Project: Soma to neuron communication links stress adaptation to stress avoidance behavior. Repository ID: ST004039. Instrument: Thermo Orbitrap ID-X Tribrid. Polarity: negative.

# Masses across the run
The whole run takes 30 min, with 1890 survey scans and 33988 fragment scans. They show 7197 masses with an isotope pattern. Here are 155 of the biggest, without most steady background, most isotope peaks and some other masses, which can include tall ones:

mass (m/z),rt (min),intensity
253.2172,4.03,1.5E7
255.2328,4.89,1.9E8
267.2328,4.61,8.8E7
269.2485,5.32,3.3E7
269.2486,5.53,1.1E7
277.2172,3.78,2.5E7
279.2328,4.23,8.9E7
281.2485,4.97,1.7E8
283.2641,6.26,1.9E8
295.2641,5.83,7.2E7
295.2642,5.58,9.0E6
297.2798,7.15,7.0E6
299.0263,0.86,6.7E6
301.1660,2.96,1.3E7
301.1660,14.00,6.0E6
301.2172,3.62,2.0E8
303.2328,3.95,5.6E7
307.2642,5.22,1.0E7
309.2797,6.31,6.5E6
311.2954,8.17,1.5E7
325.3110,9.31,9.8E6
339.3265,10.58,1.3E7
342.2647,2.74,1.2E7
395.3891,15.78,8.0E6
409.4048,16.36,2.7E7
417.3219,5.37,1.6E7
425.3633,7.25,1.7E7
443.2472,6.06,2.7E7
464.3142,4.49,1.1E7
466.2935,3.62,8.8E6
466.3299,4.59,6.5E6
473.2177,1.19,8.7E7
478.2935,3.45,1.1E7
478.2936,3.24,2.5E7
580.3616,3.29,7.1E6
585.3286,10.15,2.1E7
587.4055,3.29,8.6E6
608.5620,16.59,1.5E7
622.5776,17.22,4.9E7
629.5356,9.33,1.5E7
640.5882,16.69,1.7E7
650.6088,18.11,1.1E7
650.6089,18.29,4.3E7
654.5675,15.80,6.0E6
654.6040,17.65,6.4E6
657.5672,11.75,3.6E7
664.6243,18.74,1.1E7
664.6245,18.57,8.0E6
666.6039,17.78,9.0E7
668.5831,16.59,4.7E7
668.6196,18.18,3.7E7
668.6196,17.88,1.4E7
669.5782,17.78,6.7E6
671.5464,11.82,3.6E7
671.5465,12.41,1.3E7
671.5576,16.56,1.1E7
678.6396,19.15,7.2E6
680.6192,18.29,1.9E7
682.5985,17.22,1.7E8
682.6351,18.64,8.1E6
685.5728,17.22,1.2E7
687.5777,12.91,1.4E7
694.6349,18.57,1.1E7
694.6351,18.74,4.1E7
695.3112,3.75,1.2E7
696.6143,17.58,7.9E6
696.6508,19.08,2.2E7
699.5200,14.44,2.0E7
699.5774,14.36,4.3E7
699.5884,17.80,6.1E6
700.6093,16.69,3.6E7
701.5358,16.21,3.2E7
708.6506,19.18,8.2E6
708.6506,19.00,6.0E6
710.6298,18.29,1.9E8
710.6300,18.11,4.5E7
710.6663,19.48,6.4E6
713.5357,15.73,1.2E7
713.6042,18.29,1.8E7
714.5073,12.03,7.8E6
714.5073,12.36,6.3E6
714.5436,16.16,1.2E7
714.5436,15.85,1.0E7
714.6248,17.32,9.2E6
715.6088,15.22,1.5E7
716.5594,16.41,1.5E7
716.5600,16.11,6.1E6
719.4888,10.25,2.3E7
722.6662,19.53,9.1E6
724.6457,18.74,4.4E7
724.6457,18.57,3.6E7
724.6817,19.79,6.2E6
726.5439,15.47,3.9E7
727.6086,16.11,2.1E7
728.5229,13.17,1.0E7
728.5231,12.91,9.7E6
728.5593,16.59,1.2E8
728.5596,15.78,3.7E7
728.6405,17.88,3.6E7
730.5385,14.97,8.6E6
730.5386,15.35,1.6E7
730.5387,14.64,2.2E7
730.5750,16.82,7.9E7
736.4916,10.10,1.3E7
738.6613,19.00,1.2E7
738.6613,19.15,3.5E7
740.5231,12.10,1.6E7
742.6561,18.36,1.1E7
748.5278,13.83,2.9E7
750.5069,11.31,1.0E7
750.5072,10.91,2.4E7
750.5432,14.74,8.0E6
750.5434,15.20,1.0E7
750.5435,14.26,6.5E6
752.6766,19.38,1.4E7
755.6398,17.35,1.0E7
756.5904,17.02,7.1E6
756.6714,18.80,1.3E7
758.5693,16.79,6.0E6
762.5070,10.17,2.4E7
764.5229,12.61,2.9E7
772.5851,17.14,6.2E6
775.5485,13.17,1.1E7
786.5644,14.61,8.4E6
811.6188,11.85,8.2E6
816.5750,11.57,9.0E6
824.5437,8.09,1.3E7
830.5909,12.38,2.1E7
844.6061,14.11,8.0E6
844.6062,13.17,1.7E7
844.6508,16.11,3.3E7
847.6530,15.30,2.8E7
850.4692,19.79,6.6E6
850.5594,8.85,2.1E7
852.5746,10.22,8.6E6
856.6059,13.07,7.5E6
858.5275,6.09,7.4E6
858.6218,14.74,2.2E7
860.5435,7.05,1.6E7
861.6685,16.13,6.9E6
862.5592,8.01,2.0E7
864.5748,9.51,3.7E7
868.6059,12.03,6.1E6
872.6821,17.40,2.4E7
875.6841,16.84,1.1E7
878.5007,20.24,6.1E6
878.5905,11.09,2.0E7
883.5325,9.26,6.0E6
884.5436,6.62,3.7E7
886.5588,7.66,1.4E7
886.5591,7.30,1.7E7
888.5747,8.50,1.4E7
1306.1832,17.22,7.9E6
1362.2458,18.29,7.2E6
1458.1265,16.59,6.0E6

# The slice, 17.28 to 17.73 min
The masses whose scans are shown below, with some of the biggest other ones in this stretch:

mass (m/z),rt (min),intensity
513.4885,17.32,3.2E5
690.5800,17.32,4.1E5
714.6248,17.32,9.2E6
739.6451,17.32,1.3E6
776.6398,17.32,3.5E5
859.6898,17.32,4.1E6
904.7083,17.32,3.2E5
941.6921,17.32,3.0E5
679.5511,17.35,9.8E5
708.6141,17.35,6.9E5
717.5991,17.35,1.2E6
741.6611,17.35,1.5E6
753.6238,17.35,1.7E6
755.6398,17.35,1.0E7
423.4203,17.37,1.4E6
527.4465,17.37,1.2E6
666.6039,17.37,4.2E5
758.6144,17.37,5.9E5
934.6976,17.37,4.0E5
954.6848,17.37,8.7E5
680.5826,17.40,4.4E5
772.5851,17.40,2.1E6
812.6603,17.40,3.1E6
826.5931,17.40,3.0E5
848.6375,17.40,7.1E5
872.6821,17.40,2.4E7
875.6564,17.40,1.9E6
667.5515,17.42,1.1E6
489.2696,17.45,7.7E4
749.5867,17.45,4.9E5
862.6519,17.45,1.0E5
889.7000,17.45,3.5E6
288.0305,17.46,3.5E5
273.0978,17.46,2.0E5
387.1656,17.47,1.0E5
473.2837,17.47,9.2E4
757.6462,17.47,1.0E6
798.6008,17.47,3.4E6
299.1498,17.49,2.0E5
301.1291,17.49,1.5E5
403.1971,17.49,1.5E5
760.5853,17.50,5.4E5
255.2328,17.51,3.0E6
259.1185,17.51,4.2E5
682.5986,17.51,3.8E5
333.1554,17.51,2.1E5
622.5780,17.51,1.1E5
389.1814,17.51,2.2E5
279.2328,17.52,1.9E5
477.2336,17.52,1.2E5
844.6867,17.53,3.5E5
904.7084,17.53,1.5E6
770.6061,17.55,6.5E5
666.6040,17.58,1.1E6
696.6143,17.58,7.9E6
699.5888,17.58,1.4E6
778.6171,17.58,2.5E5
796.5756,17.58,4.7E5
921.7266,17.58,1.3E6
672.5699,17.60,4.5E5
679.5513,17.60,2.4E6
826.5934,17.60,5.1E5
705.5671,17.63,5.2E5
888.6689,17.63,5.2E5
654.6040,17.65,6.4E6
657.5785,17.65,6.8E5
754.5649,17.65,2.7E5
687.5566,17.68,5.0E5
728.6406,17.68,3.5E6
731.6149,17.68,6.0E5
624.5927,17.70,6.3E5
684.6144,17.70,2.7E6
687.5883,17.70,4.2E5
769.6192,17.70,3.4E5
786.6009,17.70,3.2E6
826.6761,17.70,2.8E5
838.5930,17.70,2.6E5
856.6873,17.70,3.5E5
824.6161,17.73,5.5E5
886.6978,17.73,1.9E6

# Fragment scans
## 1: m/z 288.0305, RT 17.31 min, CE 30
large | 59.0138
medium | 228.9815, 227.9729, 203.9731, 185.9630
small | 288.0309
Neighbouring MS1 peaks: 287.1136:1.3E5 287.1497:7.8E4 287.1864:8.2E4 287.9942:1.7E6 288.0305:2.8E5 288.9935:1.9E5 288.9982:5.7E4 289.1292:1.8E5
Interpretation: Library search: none. Ranked ion formulas (unconfirmed): C11H12Cl2N3O2- 0.25. The spectrum may be mixed.

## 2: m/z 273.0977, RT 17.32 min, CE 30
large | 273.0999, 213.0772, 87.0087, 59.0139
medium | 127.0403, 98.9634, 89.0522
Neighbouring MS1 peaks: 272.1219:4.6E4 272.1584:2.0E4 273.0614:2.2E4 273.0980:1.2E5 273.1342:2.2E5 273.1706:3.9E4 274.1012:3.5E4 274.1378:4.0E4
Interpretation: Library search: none. Ranked ion formulas (unconfirmed): C12H17O7- 0.94. If right, neutral C12H18O7, [M-H]-. Assuming C12H17O7-: assigned ions: 213.0772 C10H13O5-, 127.0403 C6H7O3-, 87.0087 C3H3O3-, 59.0139 C2H3O2-. Mass differences fit C2H4O2 to 213.0772. The spectrum may be mixed.

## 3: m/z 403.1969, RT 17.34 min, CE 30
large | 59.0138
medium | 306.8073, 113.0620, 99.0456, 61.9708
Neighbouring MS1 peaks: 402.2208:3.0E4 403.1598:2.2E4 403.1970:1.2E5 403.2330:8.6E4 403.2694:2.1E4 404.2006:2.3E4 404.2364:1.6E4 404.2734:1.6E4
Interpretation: Tentative composition C19H31O9-. The spectrum may be mixed.
Peak assignments:
59.0138: C2H3O2-
99.0456: C5H7O2-

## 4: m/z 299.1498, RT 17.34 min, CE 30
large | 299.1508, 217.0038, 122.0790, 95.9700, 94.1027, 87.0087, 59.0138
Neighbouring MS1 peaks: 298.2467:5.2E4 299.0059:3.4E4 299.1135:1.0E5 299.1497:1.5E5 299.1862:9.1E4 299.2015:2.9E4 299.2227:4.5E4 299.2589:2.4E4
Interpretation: Tentative composition C15H23O6-. A better scan would help confirm this. The spectrum may be mixed.

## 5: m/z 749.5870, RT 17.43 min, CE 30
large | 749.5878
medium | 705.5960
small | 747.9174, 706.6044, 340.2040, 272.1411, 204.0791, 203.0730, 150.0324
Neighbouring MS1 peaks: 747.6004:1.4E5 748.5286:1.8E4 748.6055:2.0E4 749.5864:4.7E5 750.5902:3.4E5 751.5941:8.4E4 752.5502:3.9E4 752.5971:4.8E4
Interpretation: Likely formula C52H78O3 ([M-H]-, ion C52H77O3-). Likely class: Prenol lipids.
Peak assignments:
150.0324: C8H6O3-•
204.0791: C12H12O3-•
272.1411: C17H20O3-•
340.2040: C22H28O3-•
705.5960: C51H77O- (loss of CO2)
749.5878: C52H77O3- (precursor)
Structure candidates for C52H78O3 [M-H]-, most likely first:
4-hydroxy-3-all-trans-nonaprenylbenzoic acid, CC(C)=CCCC(C)=CCCC(C)=CCCC(C)=CCCC(C)=CCCC(C)=CCCC(C)=CCCC(C)=CCCC(C)=CCc1cc(C(=O)O)ccc1O, p=0.46
not listed, p=0.54

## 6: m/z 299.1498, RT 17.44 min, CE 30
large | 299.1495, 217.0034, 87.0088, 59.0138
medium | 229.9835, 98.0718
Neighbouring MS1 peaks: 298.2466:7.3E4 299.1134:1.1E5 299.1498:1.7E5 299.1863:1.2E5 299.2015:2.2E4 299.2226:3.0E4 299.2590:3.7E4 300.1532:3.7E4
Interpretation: Tentative composition C15H23O6-. The spectrum may be mixed.
Peak assignments:
59.0138: C2H3O2-
87.0088: C3H3O3-
299.1495: C15H23O6- (precursor)

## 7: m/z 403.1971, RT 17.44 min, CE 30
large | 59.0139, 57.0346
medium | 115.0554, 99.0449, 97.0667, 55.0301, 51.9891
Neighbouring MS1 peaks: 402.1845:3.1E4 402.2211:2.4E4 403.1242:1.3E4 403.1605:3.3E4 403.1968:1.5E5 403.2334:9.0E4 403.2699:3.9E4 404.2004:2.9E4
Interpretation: The ion is C19H31O9-.
Peak assignments:
57.0346: C3H5O-
59.0139: C2H3O2-
97.0667: C6H9O-
99.0449: C5H7O2-
115.0554: C9H7-

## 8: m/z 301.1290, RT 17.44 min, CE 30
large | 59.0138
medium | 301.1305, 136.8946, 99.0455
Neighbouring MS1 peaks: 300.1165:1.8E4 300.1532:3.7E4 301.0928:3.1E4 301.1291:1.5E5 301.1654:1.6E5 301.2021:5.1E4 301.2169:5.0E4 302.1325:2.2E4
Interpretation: The ion is C14H21O7-.
Peak assignments:
59.0138: C2H3O2-
99.0455: C5H7O2-
301.1305: C14H21O7- (precursor)

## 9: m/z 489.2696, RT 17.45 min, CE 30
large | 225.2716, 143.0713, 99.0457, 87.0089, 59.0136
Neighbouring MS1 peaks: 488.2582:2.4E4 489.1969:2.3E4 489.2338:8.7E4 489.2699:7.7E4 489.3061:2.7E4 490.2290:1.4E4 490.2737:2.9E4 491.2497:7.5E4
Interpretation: The ion is C24H41O10-.
Peak assignments:
59.0136: C2H3O2-
87.0089: C3H3O3-
99.0457: C5H7O2-
143.0713: C7H11O3-

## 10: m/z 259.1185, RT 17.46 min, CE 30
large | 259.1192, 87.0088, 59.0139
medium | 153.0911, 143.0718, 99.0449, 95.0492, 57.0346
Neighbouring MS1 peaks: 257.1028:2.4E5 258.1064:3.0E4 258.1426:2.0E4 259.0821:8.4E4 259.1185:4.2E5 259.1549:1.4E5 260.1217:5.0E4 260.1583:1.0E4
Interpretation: The ion is C12H19O6-.
Peak assignments:
57.0346: C3H5O-
59.0139: C2H3O2-
87.0088: C3H3O3- (loss of C9H16O3)
99.0449: C5H7O2- (loss of C7H12O4)
143.0718: C7H11O3- (loss of C5H8O3)
153.0911: C9H13O2- (loss of C3H6O4)
259.1192: C12H19O6- (precursor)

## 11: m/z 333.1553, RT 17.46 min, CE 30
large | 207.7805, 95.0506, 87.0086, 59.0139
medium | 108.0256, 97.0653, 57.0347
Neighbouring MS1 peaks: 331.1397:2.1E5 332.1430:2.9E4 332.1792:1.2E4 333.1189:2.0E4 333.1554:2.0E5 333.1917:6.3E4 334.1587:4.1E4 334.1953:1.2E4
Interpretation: The ion is C15H25O8-.
Peak assignments:
57.0347: C3H5O-
59.0139: C2H3O2-
87.0086: C3H3O3-
95.0506: C6H7O-
97.0653: C6H9O-

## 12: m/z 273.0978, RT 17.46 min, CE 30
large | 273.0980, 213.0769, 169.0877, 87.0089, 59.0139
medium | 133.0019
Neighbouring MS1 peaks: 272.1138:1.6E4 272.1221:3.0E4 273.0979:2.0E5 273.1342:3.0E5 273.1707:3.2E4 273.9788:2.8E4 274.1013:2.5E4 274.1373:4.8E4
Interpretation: The ion is C12H17O7-.
Peak assignments:
59.0139: C2H3O2-
87.0089: C3H3O3- (loss of C9H14O4)
169.0877: C9H13O3- (loss of C3H4O4)
213.0769: C10H13O5- (loss of C2H4O2)
273.0980: C12H17O7- (precursor)

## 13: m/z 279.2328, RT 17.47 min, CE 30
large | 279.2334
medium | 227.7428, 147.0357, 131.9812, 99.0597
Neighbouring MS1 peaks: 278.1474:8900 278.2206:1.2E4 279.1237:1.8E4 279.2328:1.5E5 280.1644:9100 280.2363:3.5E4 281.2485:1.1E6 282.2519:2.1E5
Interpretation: Tentative composition C18H31O2-. This ion alone may not settle the call.

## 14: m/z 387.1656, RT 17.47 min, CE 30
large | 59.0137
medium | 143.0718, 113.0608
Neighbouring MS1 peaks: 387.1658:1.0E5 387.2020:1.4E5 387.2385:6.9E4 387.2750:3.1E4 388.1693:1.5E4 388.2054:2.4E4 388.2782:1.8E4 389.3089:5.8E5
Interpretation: The ion is C18H27O9-.
Peak assignments:
59.0137: C2H3O2-
113.0608: C6H9O2-
143.0718: C7H11O3-

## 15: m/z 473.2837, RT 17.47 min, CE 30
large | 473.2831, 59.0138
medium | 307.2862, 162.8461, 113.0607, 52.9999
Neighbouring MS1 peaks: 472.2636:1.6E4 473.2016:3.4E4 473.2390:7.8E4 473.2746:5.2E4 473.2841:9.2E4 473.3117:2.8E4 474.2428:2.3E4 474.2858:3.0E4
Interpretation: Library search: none. No confident formula. The spectrum may be mixed.

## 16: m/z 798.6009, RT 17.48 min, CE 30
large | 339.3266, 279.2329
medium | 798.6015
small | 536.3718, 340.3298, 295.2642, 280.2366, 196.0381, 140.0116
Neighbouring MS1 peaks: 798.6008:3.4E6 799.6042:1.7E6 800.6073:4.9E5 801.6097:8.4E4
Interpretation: Level 3: PE 18:2_22:0 | C45H86NO8P | [M-H]-.
Peak assignments:
279.2329: C18H31O2-
339.3266: C22H43O2-
536.3718: C27H55NO7P-
798.6015: C45H85NO8P- (precursor)

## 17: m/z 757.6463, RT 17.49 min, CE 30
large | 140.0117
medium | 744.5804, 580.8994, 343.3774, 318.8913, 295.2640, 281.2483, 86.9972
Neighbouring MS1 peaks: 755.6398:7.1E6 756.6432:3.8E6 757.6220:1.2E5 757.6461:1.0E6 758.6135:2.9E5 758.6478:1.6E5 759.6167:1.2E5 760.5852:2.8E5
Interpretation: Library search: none. Ranked ion formulas (unconfirmed): C45H90O6P- 0.72. Assuming C45H90O6P-: peaks explained: 295.2640 C19H35O2-, 281.2483 C18H33O2-.

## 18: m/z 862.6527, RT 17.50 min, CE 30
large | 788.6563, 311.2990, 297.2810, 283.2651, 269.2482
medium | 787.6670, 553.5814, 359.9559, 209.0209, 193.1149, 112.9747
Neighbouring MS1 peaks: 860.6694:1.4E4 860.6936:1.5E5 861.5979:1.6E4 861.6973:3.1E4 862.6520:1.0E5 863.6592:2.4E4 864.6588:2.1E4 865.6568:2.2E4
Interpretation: Tentative composition C47H93NO10P-.

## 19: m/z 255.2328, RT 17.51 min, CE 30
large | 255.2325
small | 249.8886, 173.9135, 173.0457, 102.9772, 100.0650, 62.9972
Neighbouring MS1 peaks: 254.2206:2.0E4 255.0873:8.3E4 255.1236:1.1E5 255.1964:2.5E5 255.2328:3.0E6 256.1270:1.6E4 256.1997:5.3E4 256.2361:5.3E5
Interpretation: Tentative composition C16H31O2-.

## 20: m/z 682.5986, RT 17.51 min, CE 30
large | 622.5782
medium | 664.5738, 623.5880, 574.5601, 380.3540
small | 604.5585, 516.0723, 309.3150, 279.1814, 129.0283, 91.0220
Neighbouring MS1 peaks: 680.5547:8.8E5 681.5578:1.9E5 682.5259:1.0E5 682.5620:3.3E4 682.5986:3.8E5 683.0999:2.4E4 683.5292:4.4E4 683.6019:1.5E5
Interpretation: The ion is C41H80NO6-.
Peak assignments:
380.3540: C24H46NO2-
622.5782: C39H76NO4- (loss of C2H4O2)

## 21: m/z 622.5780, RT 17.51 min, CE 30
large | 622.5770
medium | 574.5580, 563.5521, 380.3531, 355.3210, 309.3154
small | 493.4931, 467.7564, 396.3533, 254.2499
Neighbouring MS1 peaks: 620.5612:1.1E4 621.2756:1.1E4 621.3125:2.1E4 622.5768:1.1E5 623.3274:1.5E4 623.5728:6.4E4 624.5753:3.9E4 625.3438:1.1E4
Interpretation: Likely the lipid Cer 39:1;O3 (C39H77NO4, [M-H]-).
Peak assignments:
309.3154: C21H41O-
355.3210: C22H43O3-
380.3531: C24H46NO2-
574.5580: C38H72NO2- (loss of CH4O2)
622.5770: C39H76NO4- (precursor)

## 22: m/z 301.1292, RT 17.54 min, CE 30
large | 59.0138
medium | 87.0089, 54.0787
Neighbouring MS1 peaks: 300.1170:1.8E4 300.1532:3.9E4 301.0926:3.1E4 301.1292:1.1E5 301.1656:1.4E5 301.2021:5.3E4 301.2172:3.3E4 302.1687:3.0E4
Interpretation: The ion is C14H21O7-.
Peak assignments:
59.0138: C2H3O2-
87.0089: C3H3O3-

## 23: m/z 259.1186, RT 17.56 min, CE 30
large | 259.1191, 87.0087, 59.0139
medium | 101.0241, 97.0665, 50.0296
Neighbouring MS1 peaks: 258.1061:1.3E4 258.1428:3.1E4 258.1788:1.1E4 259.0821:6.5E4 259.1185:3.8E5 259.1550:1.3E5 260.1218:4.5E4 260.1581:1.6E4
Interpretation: The ion is C12H19O6-.
Peak assignments:
59.0139: C2H3O2-
87.0087: C3H3O3- (loss of C9H16O3)
97.0665: C6H9O- (loss of C6H10O5)
101.0241: C4H5O3- (loss of C8H14O3)
259.1191: C12H19O6- (precursor)

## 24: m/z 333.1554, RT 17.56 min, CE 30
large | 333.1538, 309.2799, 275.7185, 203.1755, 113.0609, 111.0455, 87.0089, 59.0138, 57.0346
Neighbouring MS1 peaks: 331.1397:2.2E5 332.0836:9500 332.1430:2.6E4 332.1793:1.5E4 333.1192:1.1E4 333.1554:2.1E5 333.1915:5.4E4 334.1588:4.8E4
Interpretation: The ion is C15H25O8-.
Peak assignments:
57.0346: C3H5O-
59.0138: C2H3O2-
87.0089: C3H3O3-
111.0455: C6H7O2-
113.0609: C6H9O2-
333.1538: C15H25O8- (precursor)

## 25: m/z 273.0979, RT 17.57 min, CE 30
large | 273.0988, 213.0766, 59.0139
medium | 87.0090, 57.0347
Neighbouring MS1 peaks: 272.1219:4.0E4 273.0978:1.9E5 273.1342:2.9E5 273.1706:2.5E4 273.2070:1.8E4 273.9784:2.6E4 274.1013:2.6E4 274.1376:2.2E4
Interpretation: The ion is C12H17O7-.
Peak assignments:
57.0347: C3H5O-
59.0139: C2H3O2-
87.0090: C3H3O3- (loss of C9H14O4)
213.0766: C10H13O5- (loss of C2H4O2)
273.0988: C12H17O7- (precursor)

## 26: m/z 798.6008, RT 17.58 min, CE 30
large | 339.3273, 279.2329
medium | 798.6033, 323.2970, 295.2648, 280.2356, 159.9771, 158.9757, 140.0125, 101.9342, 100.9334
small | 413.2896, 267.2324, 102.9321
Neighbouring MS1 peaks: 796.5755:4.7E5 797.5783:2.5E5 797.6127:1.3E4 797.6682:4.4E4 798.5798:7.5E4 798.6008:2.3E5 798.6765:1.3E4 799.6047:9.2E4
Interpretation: The fragments point to phosphatidylethanolamine: PE 18:2_22:0, C45H86NO8P, [M-H]-.
Peak assignments:
140.0125: C2H7NO4P-
279.2329: C18H31O2-
295.2648: C19H35O2-
339.3273: C22H43O2-
798.6033: C45H85NO8P- (precursor)

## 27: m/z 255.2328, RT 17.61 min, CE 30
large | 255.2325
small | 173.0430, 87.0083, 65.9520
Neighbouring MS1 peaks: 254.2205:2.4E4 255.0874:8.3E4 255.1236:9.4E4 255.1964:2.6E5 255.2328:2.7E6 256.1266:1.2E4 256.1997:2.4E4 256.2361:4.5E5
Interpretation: Tentative composition C16H31O2-. A better scan would help confirm this.

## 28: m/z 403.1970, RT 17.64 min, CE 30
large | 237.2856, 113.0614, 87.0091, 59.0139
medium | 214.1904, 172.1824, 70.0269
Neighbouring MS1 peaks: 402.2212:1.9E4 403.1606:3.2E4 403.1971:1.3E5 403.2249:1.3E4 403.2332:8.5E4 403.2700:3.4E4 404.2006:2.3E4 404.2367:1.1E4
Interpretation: The ion is C19H31O9-.
Peak assignments:
59.0139: C2H3O2-
87.0091: C3H3O3-
113.0614: C6H9O2-

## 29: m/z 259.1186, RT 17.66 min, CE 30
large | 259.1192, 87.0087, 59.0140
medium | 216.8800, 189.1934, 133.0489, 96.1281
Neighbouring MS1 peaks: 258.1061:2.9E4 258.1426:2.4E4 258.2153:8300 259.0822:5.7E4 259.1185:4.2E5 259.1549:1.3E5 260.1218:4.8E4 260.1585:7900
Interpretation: Tentative composition C12H19O6-.
Peak assignments:
59.0140: C2H3O2-
87.0087: C3H3O3- (loss of C9H16O3)
259.1192: C12H19O6- (precursor)
Structure candidates for C12H20O6 [M-H]-, most likely first:
8-[(2S,4S)-2,4-dihydroxy-3-oxooxolan-2-yl]octanoic acid, O=C(O)CCCCCCCC1(O)OCC(O)C1=O, p=0.16
not listed, p=0.84

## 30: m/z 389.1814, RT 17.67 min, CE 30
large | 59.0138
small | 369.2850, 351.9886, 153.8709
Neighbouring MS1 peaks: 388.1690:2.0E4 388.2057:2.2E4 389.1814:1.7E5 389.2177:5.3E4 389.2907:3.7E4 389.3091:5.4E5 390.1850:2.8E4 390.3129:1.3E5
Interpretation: Tentative composition C18H29O9-. The spectrum may be mixed.
Peak assignments:
59.0138: C2H3O2-

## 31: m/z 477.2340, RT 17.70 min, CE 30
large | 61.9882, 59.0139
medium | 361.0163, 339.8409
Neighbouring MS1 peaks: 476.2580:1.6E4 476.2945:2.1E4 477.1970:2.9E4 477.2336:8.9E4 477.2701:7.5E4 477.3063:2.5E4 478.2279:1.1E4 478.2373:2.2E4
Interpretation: Tentative composition C22H37O11-. A better scan would help confirm this. The spectrum may be mixed.
Peak assignments:
59.0139: C2H3O2-

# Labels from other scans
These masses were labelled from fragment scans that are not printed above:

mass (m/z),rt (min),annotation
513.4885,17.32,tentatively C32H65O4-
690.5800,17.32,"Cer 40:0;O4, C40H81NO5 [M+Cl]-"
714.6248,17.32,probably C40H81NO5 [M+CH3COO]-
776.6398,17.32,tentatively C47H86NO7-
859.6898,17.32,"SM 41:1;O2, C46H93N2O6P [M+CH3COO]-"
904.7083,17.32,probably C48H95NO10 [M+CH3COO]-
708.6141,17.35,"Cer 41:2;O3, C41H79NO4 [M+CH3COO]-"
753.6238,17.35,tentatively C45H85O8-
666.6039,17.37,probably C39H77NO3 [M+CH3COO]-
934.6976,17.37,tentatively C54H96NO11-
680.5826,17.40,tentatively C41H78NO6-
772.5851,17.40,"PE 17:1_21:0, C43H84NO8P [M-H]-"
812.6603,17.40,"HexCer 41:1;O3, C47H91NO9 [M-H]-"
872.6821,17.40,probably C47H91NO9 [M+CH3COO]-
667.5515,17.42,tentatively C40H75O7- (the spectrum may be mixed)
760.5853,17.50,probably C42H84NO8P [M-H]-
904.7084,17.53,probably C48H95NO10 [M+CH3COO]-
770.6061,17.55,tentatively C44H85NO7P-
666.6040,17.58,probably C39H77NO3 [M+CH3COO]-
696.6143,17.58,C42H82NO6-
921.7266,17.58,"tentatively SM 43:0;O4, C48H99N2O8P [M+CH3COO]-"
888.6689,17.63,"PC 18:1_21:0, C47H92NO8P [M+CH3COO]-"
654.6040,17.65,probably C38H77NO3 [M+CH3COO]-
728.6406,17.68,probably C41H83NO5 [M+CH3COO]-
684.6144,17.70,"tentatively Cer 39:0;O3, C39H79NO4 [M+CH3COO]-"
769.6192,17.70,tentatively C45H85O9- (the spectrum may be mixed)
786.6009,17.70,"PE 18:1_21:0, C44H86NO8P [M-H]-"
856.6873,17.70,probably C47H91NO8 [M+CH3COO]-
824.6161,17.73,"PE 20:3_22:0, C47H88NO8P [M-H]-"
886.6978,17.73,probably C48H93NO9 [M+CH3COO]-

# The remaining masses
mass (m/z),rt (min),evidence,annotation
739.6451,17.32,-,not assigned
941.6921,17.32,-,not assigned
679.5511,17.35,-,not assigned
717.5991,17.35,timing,probably [M+NO3]- of the molecule that gives 690.5800 (Cer 40:0;O4)
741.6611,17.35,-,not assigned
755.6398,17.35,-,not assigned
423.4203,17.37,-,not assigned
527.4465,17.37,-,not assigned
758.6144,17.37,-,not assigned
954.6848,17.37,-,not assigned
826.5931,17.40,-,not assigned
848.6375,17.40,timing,probably [M+Cl]- of the molecule that gives 812.6603 (HexCer 41:1;O3)
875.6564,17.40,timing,probably [M+NO3]- of the molecule that gives 812.6603 (HexCer 41:1;O3)
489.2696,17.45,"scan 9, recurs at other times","C24H41O10- (perhaps background, or a peak's tail)"
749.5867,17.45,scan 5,probably C52H78O3 [M-H]-
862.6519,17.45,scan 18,tentatively C47H93NO10P-
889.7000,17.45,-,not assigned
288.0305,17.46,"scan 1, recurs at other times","not assigned (perhaps background, or a peak's tail)"
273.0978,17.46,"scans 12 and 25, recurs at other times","C12H17O7- (perhaps background, or a peak's tail)"
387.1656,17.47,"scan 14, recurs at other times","C18H27O9- (perhaps background, or a peak's tail)"
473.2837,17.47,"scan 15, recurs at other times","not assigned (perhaps background, or a peak's tail)"
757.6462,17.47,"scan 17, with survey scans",probably an isotope peak of 755.6398
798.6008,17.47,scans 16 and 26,"PE 18:2_22:0, C45H86NO8P [M-H]-"
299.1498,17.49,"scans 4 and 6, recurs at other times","tentatively C15H23O6- (the spectrum may be mixed) (perhaps background, or a peak's tail)"
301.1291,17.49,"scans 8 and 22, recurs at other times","C14H21O7- (perhaps background, or a peak's tail)"
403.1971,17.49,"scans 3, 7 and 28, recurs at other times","tentatively C19H31O9- (the spectrum may be mixed) (perhaps background, or a peak's tail)"
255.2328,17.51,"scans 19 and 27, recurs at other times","tentatively C16H31O2- (perhaps background, or a peak's tail)"
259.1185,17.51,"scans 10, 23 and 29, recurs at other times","C12H19O6- (perhaps background, or a peak's tail)"
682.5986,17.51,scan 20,C41H80NO6-
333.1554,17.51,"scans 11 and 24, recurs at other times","C15H25O8- (perhaps background, or a peak's tail)"
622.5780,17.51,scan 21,"likely Cer 39:1;O3, C39H77NO4 [M-H]-"
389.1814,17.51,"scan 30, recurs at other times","tentatively C18H29O9- (the spectrum may be mixed) (perhaps background, or a peak's tail)"
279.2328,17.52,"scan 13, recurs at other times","tentatively C18H31O2- (perhaps background, or a peak's tail)"
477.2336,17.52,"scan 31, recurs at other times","tentatively C22H37O11- (the spectrum may be mixed) (perhaps background, or a peak's tail)"
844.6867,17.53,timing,probably [M-H]- of the molecule that gives 904.7084 (C48H95NO10)
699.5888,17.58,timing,probably [M+NO3]- of the molecule that gives 696.6143 (C40H79NO4)
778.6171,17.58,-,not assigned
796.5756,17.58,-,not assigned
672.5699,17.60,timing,probably [M+Cl]- of the molecule that gives 696.6143 (C40H79NO4)
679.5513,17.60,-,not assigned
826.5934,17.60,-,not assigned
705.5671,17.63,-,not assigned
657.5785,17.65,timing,probably [M+NO3]- of the molecule that gives 654.6040 (C38H77NO3)
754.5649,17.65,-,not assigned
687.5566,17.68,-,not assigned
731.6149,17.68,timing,probably [M+NO3]- of the molecule that gives 728.6406 (C41H83NO5)
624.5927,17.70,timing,probably [M-H]- of the molecule that gives 684.6144 (tentatively Cer 39:0;O3)
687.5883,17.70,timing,probably [M+NO3]- of the molecule that gives 684.6144 (tentatively Cer 39:0;O3)
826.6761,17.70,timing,probably [M-H]- of the molecule that gives 886.6978 (C48H93NO9)
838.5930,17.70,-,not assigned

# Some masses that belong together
- At 17.32 min, 2 masses probably come from one molecule, Cer 40:0;O4 (C40H81NO5): 690.5800 [M+Cl]- and 717.5991 [M+NO3]-.
- At 17.40 min, 3 masses probably come from one molecule, HexCer 41:1;O3 (C47H91NO9): 812.6603 [M-H]-, 848.6375 [M+Cl]- and 875.6564 [M+NO3]-.
- At 17.53 min, 2 masses probably come from one molecule, C48H95NO10: 904.7084 [M+CH3COO]- and 844.6867 [M-H]-.
- At 17.58 min, 3 masses probably come from one molecule, C40H79NO4: 696.6143 [M+CH3COO]-, 672.5699 [M+Cl]- and 699.5888 [M+NO3]-.
- At 17.65 min, 2 masses probably come from one molecule, C38H77NO3: 654.6040 [M+CH3COO]- and 657.5785 [M+NO3]-.
- At 17.68 min, 2 masses probably come from one molecule, C41H83NO5: 728.6406 [M+CH3COO]- and 731.6149 [M+NO3]-.
- At 17.70 min, 3 masses probably come from one molecule, tentatively Cer 39:0;O3 (C39H79NO4): 684.6144 [M+CH3COO]-, 624.5927 [M-H]- and 687.5883 [M+NO3]-.
- At 17.73 min, 2 masses probably come from one molecule, C48H93NO9: 886.6978 [M+CH3COO]- and 826.6761 [M-H]-.